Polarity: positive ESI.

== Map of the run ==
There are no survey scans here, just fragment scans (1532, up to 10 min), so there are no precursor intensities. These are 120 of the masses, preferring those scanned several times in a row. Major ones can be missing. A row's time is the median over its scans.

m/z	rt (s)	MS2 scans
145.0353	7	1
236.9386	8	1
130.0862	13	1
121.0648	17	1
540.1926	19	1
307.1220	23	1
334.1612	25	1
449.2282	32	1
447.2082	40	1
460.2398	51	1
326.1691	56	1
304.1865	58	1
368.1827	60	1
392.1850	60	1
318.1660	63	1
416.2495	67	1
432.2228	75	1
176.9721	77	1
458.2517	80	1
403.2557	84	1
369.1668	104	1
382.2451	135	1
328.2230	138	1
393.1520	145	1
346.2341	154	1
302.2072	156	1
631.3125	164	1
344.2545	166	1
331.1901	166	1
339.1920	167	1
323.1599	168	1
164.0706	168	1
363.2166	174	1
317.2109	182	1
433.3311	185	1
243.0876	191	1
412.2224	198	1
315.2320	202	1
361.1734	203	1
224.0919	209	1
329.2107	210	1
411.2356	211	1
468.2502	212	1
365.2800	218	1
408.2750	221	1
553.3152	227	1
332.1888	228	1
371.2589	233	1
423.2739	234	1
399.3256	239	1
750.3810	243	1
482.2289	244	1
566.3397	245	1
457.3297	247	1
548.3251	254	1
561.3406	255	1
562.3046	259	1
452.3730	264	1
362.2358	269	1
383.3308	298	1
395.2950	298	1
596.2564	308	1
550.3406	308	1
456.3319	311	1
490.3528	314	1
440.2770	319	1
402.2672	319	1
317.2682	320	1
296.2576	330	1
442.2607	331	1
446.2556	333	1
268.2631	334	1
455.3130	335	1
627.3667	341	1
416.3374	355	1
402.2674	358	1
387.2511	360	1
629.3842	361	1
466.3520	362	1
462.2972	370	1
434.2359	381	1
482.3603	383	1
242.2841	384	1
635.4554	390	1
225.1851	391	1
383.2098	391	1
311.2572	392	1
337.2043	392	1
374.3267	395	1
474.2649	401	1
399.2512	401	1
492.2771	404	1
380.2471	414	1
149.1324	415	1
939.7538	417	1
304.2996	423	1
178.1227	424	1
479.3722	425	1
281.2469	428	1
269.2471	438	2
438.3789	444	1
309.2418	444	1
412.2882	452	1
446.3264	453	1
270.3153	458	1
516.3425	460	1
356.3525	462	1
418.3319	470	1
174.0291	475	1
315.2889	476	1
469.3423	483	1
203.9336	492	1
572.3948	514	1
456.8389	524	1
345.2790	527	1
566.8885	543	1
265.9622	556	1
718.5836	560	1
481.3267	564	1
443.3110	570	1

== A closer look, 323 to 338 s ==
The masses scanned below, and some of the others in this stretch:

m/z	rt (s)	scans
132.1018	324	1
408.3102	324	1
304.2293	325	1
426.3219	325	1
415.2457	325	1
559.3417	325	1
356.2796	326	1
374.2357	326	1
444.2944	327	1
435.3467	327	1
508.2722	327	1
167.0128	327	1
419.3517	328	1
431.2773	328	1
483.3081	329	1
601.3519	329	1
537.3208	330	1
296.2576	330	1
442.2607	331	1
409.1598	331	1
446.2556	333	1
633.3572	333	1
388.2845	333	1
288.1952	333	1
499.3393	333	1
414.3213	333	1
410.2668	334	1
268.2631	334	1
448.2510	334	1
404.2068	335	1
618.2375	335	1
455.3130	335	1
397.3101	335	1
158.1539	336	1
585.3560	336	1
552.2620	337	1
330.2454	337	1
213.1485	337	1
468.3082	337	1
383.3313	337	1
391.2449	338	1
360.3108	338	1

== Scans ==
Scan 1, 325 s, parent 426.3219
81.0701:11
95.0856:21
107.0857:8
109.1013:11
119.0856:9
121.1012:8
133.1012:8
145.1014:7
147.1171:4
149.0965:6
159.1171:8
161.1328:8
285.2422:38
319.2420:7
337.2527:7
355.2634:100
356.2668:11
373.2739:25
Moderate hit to cholic acid, CC(CCC(=O)O)C1CCC2C3C(O)CC4CC(O)CCC4(C)C3CC(O)C12C; C24H40O5 as [M+NH4]+. The formula is firmer than the structure.
Peak assignments:
- 373.2739 C24H37O3+ loss of 2 H2O + NH3
- 355.2634 C24H35O2+
- 337.2527 C24H33O+
- 161.1328 C12H17+
- 159.1171 C12H15+
- 147.1171 C11H15+
- 145.1014 C11H13+
- 133.1012 C10H13+
- 121.1012 C9H13+
- 119.0856 C9H11+
- 109.1013 C8H13+
- 107.0857 C8H11+
- 95.0856 C7H11+
- 81.0701 C6H9+

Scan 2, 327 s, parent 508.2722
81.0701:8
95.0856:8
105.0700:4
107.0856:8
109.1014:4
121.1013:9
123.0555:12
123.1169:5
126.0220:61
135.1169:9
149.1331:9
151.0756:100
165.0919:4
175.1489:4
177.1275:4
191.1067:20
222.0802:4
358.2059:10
Likely formula C27H41NO6S ([M+H]+, ion C27H42NO6S+). (p = 0.89). Class: Prenol lipids.
Chance of each structure for C27H41NO6S [M+H]+:
- CC(=CCCC1(C)CCc2cc(O)c(C)c(C)c2O1)CCC=C(C)CCC(=O)NCCS(=O)(=O)O (in silico): 21%
- something else: 79%
Peak assignments:
- 358.2059 C18H32NO4S+ loss of C9H10O2
- 222.0802 C8H16NO4S+
- 191.1067 C12H15O2+
- 177.1275 C12H17O+
- 175.1489 C13H19+
- 151.0756 C9H11O2+
- 149.1331 C11H17+
- 135.1169 C10H15+
- 126.0220 C2H8NO3S+
- 123.1169 C9H15+
- 121.1013 C9H13+
- 107.0856 C8H11+
- 95.0856 C7H11+
- 81.0701 C6H9+

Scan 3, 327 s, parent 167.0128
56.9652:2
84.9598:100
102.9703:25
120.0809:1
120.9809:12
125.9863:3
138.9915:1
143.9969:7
Reads as inorganic or metal-containing ion. (p = 0.80)

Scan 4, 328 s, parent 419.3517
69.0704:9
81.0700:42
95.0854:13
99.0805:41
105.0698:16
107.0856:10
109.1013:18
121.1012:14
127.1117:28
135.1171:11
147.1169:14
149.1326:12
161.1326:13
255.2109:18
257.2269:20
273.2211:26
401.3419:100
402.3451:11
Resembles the [M+H]+ spectrum of Panaxadiol (CC1(C)CCCC(C)(C2CCC3(C)C2C(O)CC2C4(C)CCC(O)C(C)(C)C4CCC23C)O1, m/z 461.3989); the precursor differs by -C3H6. (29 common, 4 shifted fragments) Formula C27H46O3, [M+H]+. The link is tentative.
Peak assignments:
- 401.3419 C27H45O2+ loss of H2O
- 161.1326 C12H17+
- 149.1326 C11H17+
- 147.1169 C11H15+
- 135.1171 C10H15+
- 127.1117 C8H15O+
- 121.1012 C9H13+
- 109.1013 C8H13+
- 107.0856 C8H11+
- 105.0698 C8H9+
- 99.0805 C6H11O+
- 95.0854 C7H11+
- 81.0700 C6H9+
- 69.0704 C5H9+

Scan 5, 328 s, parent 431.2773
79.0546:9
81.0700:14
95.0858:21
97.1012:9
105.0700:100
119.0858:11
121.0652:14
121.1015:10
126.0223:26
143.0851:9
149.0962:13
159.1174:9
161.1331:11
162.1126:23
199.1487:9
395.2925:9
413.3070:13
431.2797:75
Appears at about the same time as scan 1, and the two masses fit one molecule, C24H40O5, as [M+NH4]+ there and [M+Na]+ here. Without that clue: Fragments with one fitting formula: 161.1331 C12H17+, 159.1174 C12H15+, 143.0851 C11H11+, 121.1015 C9H13+, 121.0652 C8H9O+, 119.0858 C9H11+, 105.0700 C8H9+, 97.1012 C7H13+, 95.0858 C7H11+, 81.0700 C6H9+, 79.0546 C6H7+.

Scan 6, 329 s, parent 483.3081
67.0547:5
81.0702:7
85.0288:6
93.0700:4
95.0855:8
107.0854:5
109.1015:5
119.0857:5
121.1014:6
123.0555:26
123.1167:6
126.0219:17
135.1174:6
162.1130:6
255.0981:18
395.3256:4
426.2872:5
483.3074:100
Likely formula C28H44O5 ([M+Na]+, ion C28H44NaO5+). (p = 0.87). Class: Prenol lipids. A better scan would help confirm this.
Peak assignments:
- 483.3074 precursor
- 255.0981 C14H16NaO3+
- 135.1174 C10H15+
- 123.1167 C9H15+
- 121.1014 C9H13+
- 119.0857 C9H11+
- 109.1015 C8H13+
- 107.0854 C8H11+
- 95.0855 C7H11+
- 93.0700 C7H9+
- 85.0288 C4H5O2+
- 81.0702 C6H9+
- 67.0547 C5H7+

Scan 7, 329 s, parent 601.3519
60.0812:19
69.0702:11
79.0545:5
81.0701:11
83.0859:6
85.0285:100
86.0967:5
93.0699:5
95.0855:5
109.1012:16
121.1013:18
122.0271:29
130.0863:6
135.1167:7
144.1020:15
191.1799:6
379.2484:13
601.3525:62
Fragments with one fitting formula: 135.1167 C10H15+, 121.1013 C9H13+, 109.1012 C8H13+, 95.0855 C7H11+, 93.0699 C7H9+, 86.0967 C5H12N+, 85.0285 C4H5O2+, 83.0859 C6H11+, 81.0701 C6H9+, 69.0702 C5H9+, 60.0812 C3H10N+.

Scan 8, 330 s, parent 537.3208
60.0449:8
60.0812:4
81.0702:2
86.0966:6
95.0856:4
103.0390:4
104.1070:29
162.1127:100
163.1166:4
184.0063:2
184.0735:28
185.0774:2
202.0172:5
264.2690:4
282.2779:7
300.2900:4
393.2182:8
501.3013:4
Best ion formula, uncertain: C25H49N2O8S+. The call may need more than this one scan. (p = 0.53).
Chance of each structure for C25H48N2O8S [M+H]+:
- C[N+](C)(C)CC(CC(=O)[O-])OC(=O)CCCCCCCCCCCCCCC(=O)NCCS(=O)(=O)O (in silico): 10%
- something else: 90%
Peak assignments:
- 300.2900 C18H38NO2+
- 282.2779 C18H36NO+
- 264.2690 C18H34N+
- 202.0172 C7H8NO4S+
- 162.1127 C7H16NO3+
- 104.1070 C5H14NO+
- 103.0390 C4H7O3+
- 86.0966 C5H12N+
- 60.0812 C3H10N+
- 60.0449 C2H6NO+

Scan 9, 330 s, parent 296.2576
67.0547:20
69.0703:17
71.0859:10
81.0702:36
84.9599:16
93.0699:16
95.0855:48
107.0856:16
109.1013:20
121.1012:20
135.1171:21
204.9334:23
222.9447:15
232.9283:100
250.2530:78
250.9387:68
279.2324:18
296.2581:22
The ion is C18H34NO2+. A better scan would help confirm this. (p = 0.97).
Chance of each structure:
- 2-aminooctadeca-9,12-dienoic acid, CCCCCC=CCC=CCCCCCCC(N)C(=O)O as [M+H]+: 19%
- CCCCCCC=CCCCCCCCC(O)C(N)C(=O)O as [M+H-H2O]+ (in silico): 4%
- 2-amino-12-hydroxyoctadec-9-enoic acid, CCCCCCC(O)CC=CCCCCCCC(N)C(=O)O as [M+H-H2O]+: 3%
- something else: 74%
Peak assignments:
- 296.2581 precursor
- 279.2324 C18H31O2+ loss of NH3
- 250.2530 C17H32N+ loss of CH2O2
- 135.1171 C10H15+ loss of C8H19NO2
- 121.1012 C9H13+ loss of C9H21NO2
- 109.1013 C8H13+ loss of C10H21NO2
- 107.0856 C8H11+ loss of C10H23NO2
- 95.0855 C7H11+
- 93.0699 C7H9+
- 81.0702 C6H9+
- 71.0859 C5H11+
- 69.0703 C5H9+
- 67.0547 C5H7+

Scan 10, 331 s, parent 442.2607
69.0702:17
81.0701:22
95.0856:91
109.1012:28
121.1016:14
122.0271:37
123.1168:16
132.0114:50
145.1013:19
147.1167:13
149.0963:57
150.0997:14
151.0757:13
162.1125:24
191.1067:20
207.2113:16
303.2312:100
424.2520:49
Likely formula C23H39NO5S ([M+H]+, ion C23H40NO5S+). (p = 0.93).
Peak assignments:
- 424.2520 C23H38NO4S+ loss of H2O
- 303.2312 C20H31O2+ loss of C3H9NO3S
- 207.2113 C15H27+
- 191.1067 C12H15O2+
- 162.1125 C7H16NO3+
- 151.0757 C9H11O2+
- 149.0963 C10H13O+
- 147.1167 C11H15+
- 145.1013 C11H13+
- 132.0114 C4H6NO2S+
- 123.1168 C9H15+
- 122.0271 C3H8NO2S+
- 121.1016 C9H13+
- 109.1012 C8H13+
- 95.0856 C7H11+
- 81.0701 C6H9+
- 69.0702 C5H9+

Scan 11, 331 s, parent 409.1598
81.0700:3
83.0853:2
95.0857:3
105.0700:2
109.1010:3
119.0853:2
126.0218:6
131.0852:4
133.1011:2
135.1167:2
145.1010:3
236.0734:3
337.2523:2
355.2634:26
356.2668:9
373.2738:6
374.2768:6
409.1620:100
Best ion formula, uncertain: C22H26NaO6+. This ion alone may not settle the call.

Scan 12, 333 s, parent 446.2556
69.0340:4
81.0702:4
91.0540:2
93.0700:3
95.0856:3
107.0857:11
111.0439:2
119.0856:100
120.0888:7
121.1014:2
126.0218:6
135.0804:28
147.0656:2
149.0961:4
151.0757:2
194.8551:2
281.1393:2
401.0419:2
Likely formula C25H32O6 ([M+NH4]+, ion C25H36NO6+). (p = 0.88).
Chance of each structure for C25H32O6 [M+NH4]+:
- Cc1ccc(C2OC(C(O)CO)C3OC(c4ccc(C)c(C)c4)OC(C)C3O2)cc1C: 13%
- Cc1ccc(C2OC3COC(c4ccc(C(C)C)cc4)OC3C(C(O)CO)O2)cc1C: 9%
- Cc1ccc(C2OCC3OC(c4ccc(C(C)C)cc4)OC(C(O)CO)C3O2)cc1C: 5%
- something else: 73%
Peak assignments:
- 135.0804 C9H11O+
- 119.0856 C9H11+
- 107.0857 C8H11+

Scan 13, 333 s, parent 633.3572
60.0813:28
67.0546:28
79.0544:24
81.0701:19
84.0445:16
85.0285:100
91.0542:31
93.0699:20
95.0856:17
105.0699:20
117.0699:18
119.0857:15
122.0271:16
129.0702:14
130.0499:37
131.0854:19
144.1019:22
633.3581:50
Tentative formulas, best first: C34H53N2O7S+ 0.14. Fragments with one fitting formula: 131.0854 C10H11+, 130.0499 C5H8NO3+, 129.0702 C10H9+, 119.0857 C9H11+, 117.0699 C9H9+, 105.0699 C8H9+, 95.0856 C7H11+, 93.0699 C7H9+, 91.0542 C7H7+, 85.0285 C4H5O2+, 84.0445 C4H6NO+, 81.0701 C6H9+, 79.0544 C6H7+, 67.0546 C5H7+, 60.0813 C3H10N+.

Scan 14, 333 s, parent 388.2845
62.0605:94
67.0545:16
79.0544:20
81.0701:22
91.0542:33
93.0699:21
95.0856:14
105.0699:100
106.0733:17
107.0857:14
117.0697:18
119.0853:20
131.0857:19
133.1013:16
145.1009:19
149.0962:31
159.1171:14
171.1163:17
A weak lead: NAE 22:6;O, C24H37NO3, [M+H]+. (p = 0.56).
Peak assignments:
- 171.1163 C13H15+
- 159.1171 C12H15+
- 149.0962 C10H13O+
- 145.1009 C11H13+
- 133.1013 C10H13+
- 131.0857 C10H11+
- 119.0853 C9H11+
- 117.0697 C9H9+
- 107.0857 C8H11+
- 105.0699 C8H9+
- 95.0856 C7H11+
- 93.0699 C7H9+
- 91.0542 C7H7+
- 81.0701 C6H9+
- 79.0544 C6H7+
- 67.0545 C5H7+
- 62.0605 C2H8NO+

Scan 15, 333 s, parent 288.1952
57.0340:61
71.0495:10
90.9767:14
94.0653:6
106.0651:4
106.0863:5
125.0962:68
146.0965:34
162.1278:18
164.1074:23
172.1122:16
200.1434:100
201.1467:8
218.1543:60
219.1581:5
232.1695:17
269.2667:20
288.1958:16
Best ion formula, uncertain: C18H26NO2+. A better scan would help confirm this. (p = 0.72).
Peak assignments:
- 288.1958 precursor
- 232.1695 C15H22NO+ loss of C3H4O
- 218.1543 C14H20NO+ loss of C4H6O
- 200.1434 C14H18N+ loss of C4H8O2
- 172.1122 C12H14N+ loss of C6H12O2
- 164.1074 C10H14NO+ loss of C8H12O
- 162.1278 C11H16N+ loss of C7H10O2
- 146.0965 C10H12N+ loss of C8H14O2
- 125.0962 C8H13O+ loss of C10H13NO
- 106.0863 C4H12NO2+ loss of C14H14
- 106.0651 C7H8N+ loss of C11H18O2
- 94.0653 C6H8N+ loss of C12H18O2
- 71.0495 C4H7O+
- 57.0340 C3H5O+

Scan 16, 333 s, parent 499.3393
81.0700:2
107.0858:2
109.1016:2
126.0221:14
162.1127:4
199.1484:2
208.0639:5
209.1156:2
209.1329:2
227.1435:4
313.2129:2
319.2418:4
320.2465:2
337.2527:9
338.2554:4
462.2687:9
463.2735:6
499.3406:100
Best ion formula, uncertain: C29H48NaO5+.

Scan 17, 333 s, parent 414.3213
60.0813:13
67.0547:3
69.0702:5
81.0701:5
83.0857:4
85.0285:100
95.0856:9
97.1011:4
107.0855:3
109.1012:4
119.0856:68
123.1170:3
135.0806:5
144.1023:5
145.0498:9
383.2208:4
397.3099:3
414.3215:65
CAR 16:1;O, C23H43NO5, [M+H]+; acylcarnitine by its class-specific fragments.
Peak assignments:
- 414.3215 precursor
- 145.0498 C6H9O4+
- 144.1023 C7H14NO2+
- 135.0806 C9H11O+
- 119.0856 C9H11+
- 97.1011 C7H13+
- 95.0856 C7H11+
- 85.0285 C4H5O2+
- 81.0701 C6H9+
- 69.0702 C5H9+
- 60.0813 C3H10N+

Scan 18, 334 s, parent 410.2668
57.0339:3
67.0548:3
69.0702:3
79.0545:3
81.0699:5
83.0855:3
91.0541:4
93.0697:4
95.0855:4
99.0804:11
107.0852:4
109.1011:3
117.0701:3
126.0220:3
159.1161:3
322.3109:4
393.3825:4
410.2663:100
Comes out with scan 14, and together they fit one molecule, C24H37NO3, as [M+H]+ there and [M+Na]+ here. So this ion is probably C24H37NNaO3+.
Peak assignments:
- 410.2663 precursor
- 159.1161 C12H15+
- 117.0701 C9H9+
- 109.1011 C8H13+
- 107.0852 C8H11+
- 99.0804 C6H11O+
- 95.0855 C7H11+
- 93.0697 C7H9+
- 91.0541 C7H7+
- 83.0855 C6H11+
- 81.0699 C6H9+
- 79.0545 C6H7+
- 69.0702 C5H9+
- 67.0548 C5H7+
- 57.0339 C3H5O+

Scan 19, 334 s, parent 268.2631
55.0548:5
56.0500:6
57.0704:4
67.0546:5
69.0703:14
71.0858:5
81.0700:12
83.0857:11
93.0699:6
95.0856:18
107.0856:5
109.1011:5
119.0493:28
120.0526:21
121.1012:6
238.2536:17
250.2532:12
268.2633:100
The ion is C17H34NO+. (p = 1.00).
Peak assignments:
- 268.2633 precursor
- 250.2532 C17H32N+ loss of H2O
- 238.2536 C16H32N+ loss of CH2O
- 121.1012 C9H13+
- 109.1011 C8H13+ loss of C9H21NO
- 107.0856 C8H11+
- 95.0856 C7H11+ loss of C10H23NO
- 93.0699 C7H9+
- 83.0857 C6H11+ loss of C11H23NO
- 81.0700 C6H9+ loss of C11H25NO
- 71.0858 C5H11+ loss of C12H23NO
- 69.0703 C5H9+ loss of C12H25NO
- 67.0546 C5H7+
- 57.0704 C4H9+
- 56.0500 C3H6N+
- 55.0548 C4H7+

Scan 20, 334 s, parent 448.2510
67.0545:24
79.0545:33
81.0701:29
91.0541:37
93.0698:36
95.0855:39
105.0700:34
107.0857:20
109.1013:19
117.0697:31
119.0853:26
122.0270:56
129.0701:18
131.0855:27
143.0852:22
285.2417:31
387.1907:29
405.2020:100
Fragments with one fitting formula: 143.0852 C11H11+, 131.0855 C10H11+, 129.0701 C10H9+, 119.0853 C9H11+, 117.0697 C9H9+, 109.1013 C8H13+, 107.0857 C8H11+, 105.0700 C8H9+, 95.0855 C7H11+, 93.0698 C7H9+, 91.0541 C7H7+, 81.0701 C6H9+, 79.0545 C6H7+, 67.0545 C5H7+.

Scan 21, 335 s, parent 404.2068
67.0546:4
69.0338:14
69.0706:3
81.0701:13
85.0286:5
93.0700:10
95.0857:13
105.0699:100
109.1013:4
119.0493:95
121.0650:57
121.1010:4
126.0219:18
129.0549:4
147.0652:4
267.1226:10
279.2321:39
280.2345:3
Likely formula C22H26O6 ([M+NH4]+, ion C22H30NO6+). (p = 0.93).
Chance of each structure for C22H26O6 [M+NH4]+:
- Cc1ccc(C2OC3COC(c4ccc(C)cc4)OC3C(C(O)CO)O2)cc1: 38%
- Cc1ccc(C2OCC(C(O)C(O)C3COC(c4ccc(C)cc4)O3)O2)cc1: 7%
- Cc1ccccc1C1OC2COC(c3ccccc3C)OC2C(C(O)CO)O1: 4%
- Cc1ccc(C2OCC(C3OC(c4ccc(C)cc4)OC3C(O)CO)O2)cc1: 4%
- Cc1cccc(C2OC3COC(c4cccc(C)c4)OC3C(C(O)CO)O2)c1: 3%
- something else: 44%
Peak assignments:
- 267.1226 C14H19O5+ loss of C8H11NO
- 147.0652 C6H11O4+
- 121.0650 C8H9O+
- 119.0493 C8H7O+
- 105.0699 C8H9+
- 95.0857 C7H11+
- 93.0700 C7H9+
- 85.0286 C4H5O2+
- 81.0701 C6H9+
- 69.0338 C4H5O+
- 67.0546 C5H7+

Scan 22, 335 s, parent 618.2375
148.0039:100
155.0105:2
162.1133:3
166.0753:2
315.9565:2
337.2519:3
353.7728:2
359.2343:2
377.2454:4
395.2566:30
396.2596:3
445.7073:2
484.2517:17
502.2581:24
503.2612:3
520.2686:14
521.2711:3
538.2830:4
[M+Na]+ of C26H45NO10S2; a weak lead is 3-Sulfocholyltaurine, CC(CCC(=O)NCCS(=O)(=O)O)C1CCC2C3C(O)CC4CC(OS(=O)(=O)O)CCC4(C)C3CC(O)C12C or something close to it. (p = 0.52). Class: Steroids and steroid derivatives.
Chance of each structure for C26H45NO10S2 [M+Na]+:
- 3-Sulfocholyltaurine, CC(CCC(=O)NCCS(=O)(=O)O)C1CCC2C3C(O)CC4CC(OS(=O)(=O)O)CCC4(C)C3CC(O)C12C: 14%
- CC(CCC(=O)NCCS(=O)(=O)O)C1CCC2C3C(OS(=O)(=O)O)CC4CC(O)CCC4(C)C3CC(O)C12C: 9%
- CC(CCC(=O)NCCS(=O)(=O)O)C1CCC2C3C(OS(=O)(=O)O)C(O)C4CC(O)CCC4(C)C3CCC12C: 7%
- something else: 70%
Peak assignments:
- 538.2830 C26H45NNaO7S+ loss of SO3

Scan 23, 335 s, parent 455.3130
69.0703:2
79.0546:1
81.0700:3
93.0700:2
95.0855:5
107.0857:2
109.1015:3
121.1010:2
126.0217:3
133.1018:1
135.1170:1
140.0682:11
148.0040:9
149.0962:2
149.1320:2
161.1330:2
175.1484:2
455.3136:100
Best ion formula, uncertain: C29H43O4+. A better scan would help confirm this. (p = 0.70).
Peak assignments:
- 455.3136 precursor
- 175.1484 C13H19+
- 161.1330 C12H17+
- 149.1320 C11H17+
- 149.0962 C10H13O+
- 135.1170 C10H15+
- 133.1018 C10H13+
- 121.1010 C9H13+
- 109.1015 C8H13+
- 107.0857 C8H11+
- 95.0855 C7H11+
- 93.0700 C7H9+
- 81.0700 C6H9+
- 79.0546 C6H7+
- 69.0703 C5H9+

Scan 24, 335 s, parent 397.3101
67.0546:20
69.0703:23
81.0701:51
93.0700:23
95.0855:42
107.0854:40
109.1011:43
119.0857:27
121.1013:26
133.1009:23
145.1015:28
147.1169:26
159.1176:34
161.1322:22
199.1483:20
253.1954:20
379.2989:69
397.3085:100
The ion is C27H41O2+. (p = 1.00). Class: Steroids and steroid derivatives.
Peak assignments:
- 397.3085 precursor
- 379.2989 C27H39O+ loss of H2O
- 253.1954 C19H25+ loss of C8H16O2
- 199.1483 C15H19+ loss of C12H22O2
- 161.1322 C12H17+
- 159.1176 C12H15+
- 147.1169 C11H15+
- 145.1015 C11H13+
- 133.1009 C10H13+
- 121.1013 C9H13+
- 119.0857 C9H11+
- 109.1011 C8H13+
- 107.0854 C8H11+
- 95.0855 C7H11+
- 93.0700 C7H9+
- 81.0701 C6H9+
- 69.0703 C5H9+
- 67.0546 C5H7+

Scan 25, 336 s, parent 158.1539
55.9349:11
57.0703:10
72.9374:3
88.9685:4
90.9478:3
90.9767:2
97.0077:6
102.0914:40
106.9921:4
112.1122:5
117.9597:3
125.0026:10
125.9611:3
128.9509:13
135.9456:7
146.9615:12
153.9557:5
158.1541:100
Likely formula C9H19NO ([M+H]+, ion C9H20NO+).

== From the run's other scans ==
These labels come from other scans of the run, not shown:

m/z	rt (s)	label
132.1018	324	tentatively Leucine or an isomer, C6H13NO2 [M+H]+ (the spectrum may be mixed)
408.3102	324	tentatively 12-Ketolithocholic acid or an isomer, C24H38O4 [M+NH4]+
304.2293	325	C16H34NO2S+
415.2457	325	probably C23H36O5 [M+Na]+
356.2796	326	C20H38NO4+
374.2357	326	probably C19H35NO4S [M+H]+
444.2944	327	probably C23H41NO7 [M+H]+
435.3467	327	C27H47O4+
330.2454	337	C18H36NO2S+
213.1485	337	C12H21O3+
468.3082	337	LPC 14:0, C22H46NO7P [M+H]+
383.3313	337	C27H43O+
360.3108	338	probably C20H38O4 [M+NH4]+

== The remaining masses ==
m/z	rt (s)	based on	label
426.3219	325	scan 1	tentatively cholic acid or an isomer, C24H40O5 [M+NH4]+
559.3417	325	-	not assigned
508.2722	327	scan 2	probably C27H41NO6S [M+H]+
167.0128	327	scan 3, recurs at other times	probably an inorganic or metal-containing ion (perhaps background, or a peak's tail)
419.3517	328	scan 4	probably C27H46O3 [M+H]+
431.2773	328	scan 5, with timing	probably [M+Na]+ of the molecule that gives 426.3219 (tentatively cholic acid or an isomer)
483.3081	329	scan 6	probably C28H44O5 [M+Na]+
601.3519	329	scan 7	not assigned
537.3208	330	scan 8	tentatively C25H49N2O8S+
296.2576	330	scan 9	probably C18H34NO2+
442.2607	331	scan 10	probably C23H39NO5S [M+H]+
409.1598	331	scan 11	tentatively C22H26NaO6+
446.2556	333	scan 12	probably C25H32O6 [M+NH4]+
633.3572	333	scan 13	not assigned
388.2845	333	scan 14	tentatively NAE 22:6;O, C24H37NO3 [M+H]+
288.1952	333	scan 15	tentatively C18H26NO2+
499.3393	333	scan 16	tentatively C29H48NaO5+
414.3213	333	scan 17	CAR 16:1;O, C23H43NO5 [M+H]+
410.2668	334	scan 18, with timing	probably [M+Na]+ of the molecule that gives 388.2845 (tentatively NAE 22:6;O)
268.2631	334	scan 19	C17H34NO+
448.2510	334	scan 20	not assigned
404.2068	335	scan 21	probably C22H26O6 [M+NH4]+
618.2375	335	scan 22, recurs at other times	tentatively 3-Sulfocholyltaurine or an isomer, C26H45NO10S2 [M+Na]+ (perhaps background, or a peak's tail)
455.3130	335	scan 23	tentatively C29H43O4+
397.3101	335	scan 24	C27H41O2+
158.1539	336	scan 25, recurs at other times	probably C9H19NO [M+H]+ (perhaps background, or a peak's tail)
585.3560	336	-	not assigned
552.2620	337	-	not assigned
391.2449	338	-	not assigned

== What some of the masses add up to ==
- At 325 s, 2 masses probably come from one molecule, tentatively cholic acid or an isomer (C24H40O5): 426.3219 [M+NH4]+ and 431.2773 [M+Na]+.
- At 333 s, 2 masses probably come from one molecule, tentatively NAE 22:6;O (C24H37NO3): 388.2845 [M+H]+ and 410.2668 [M+Na]+.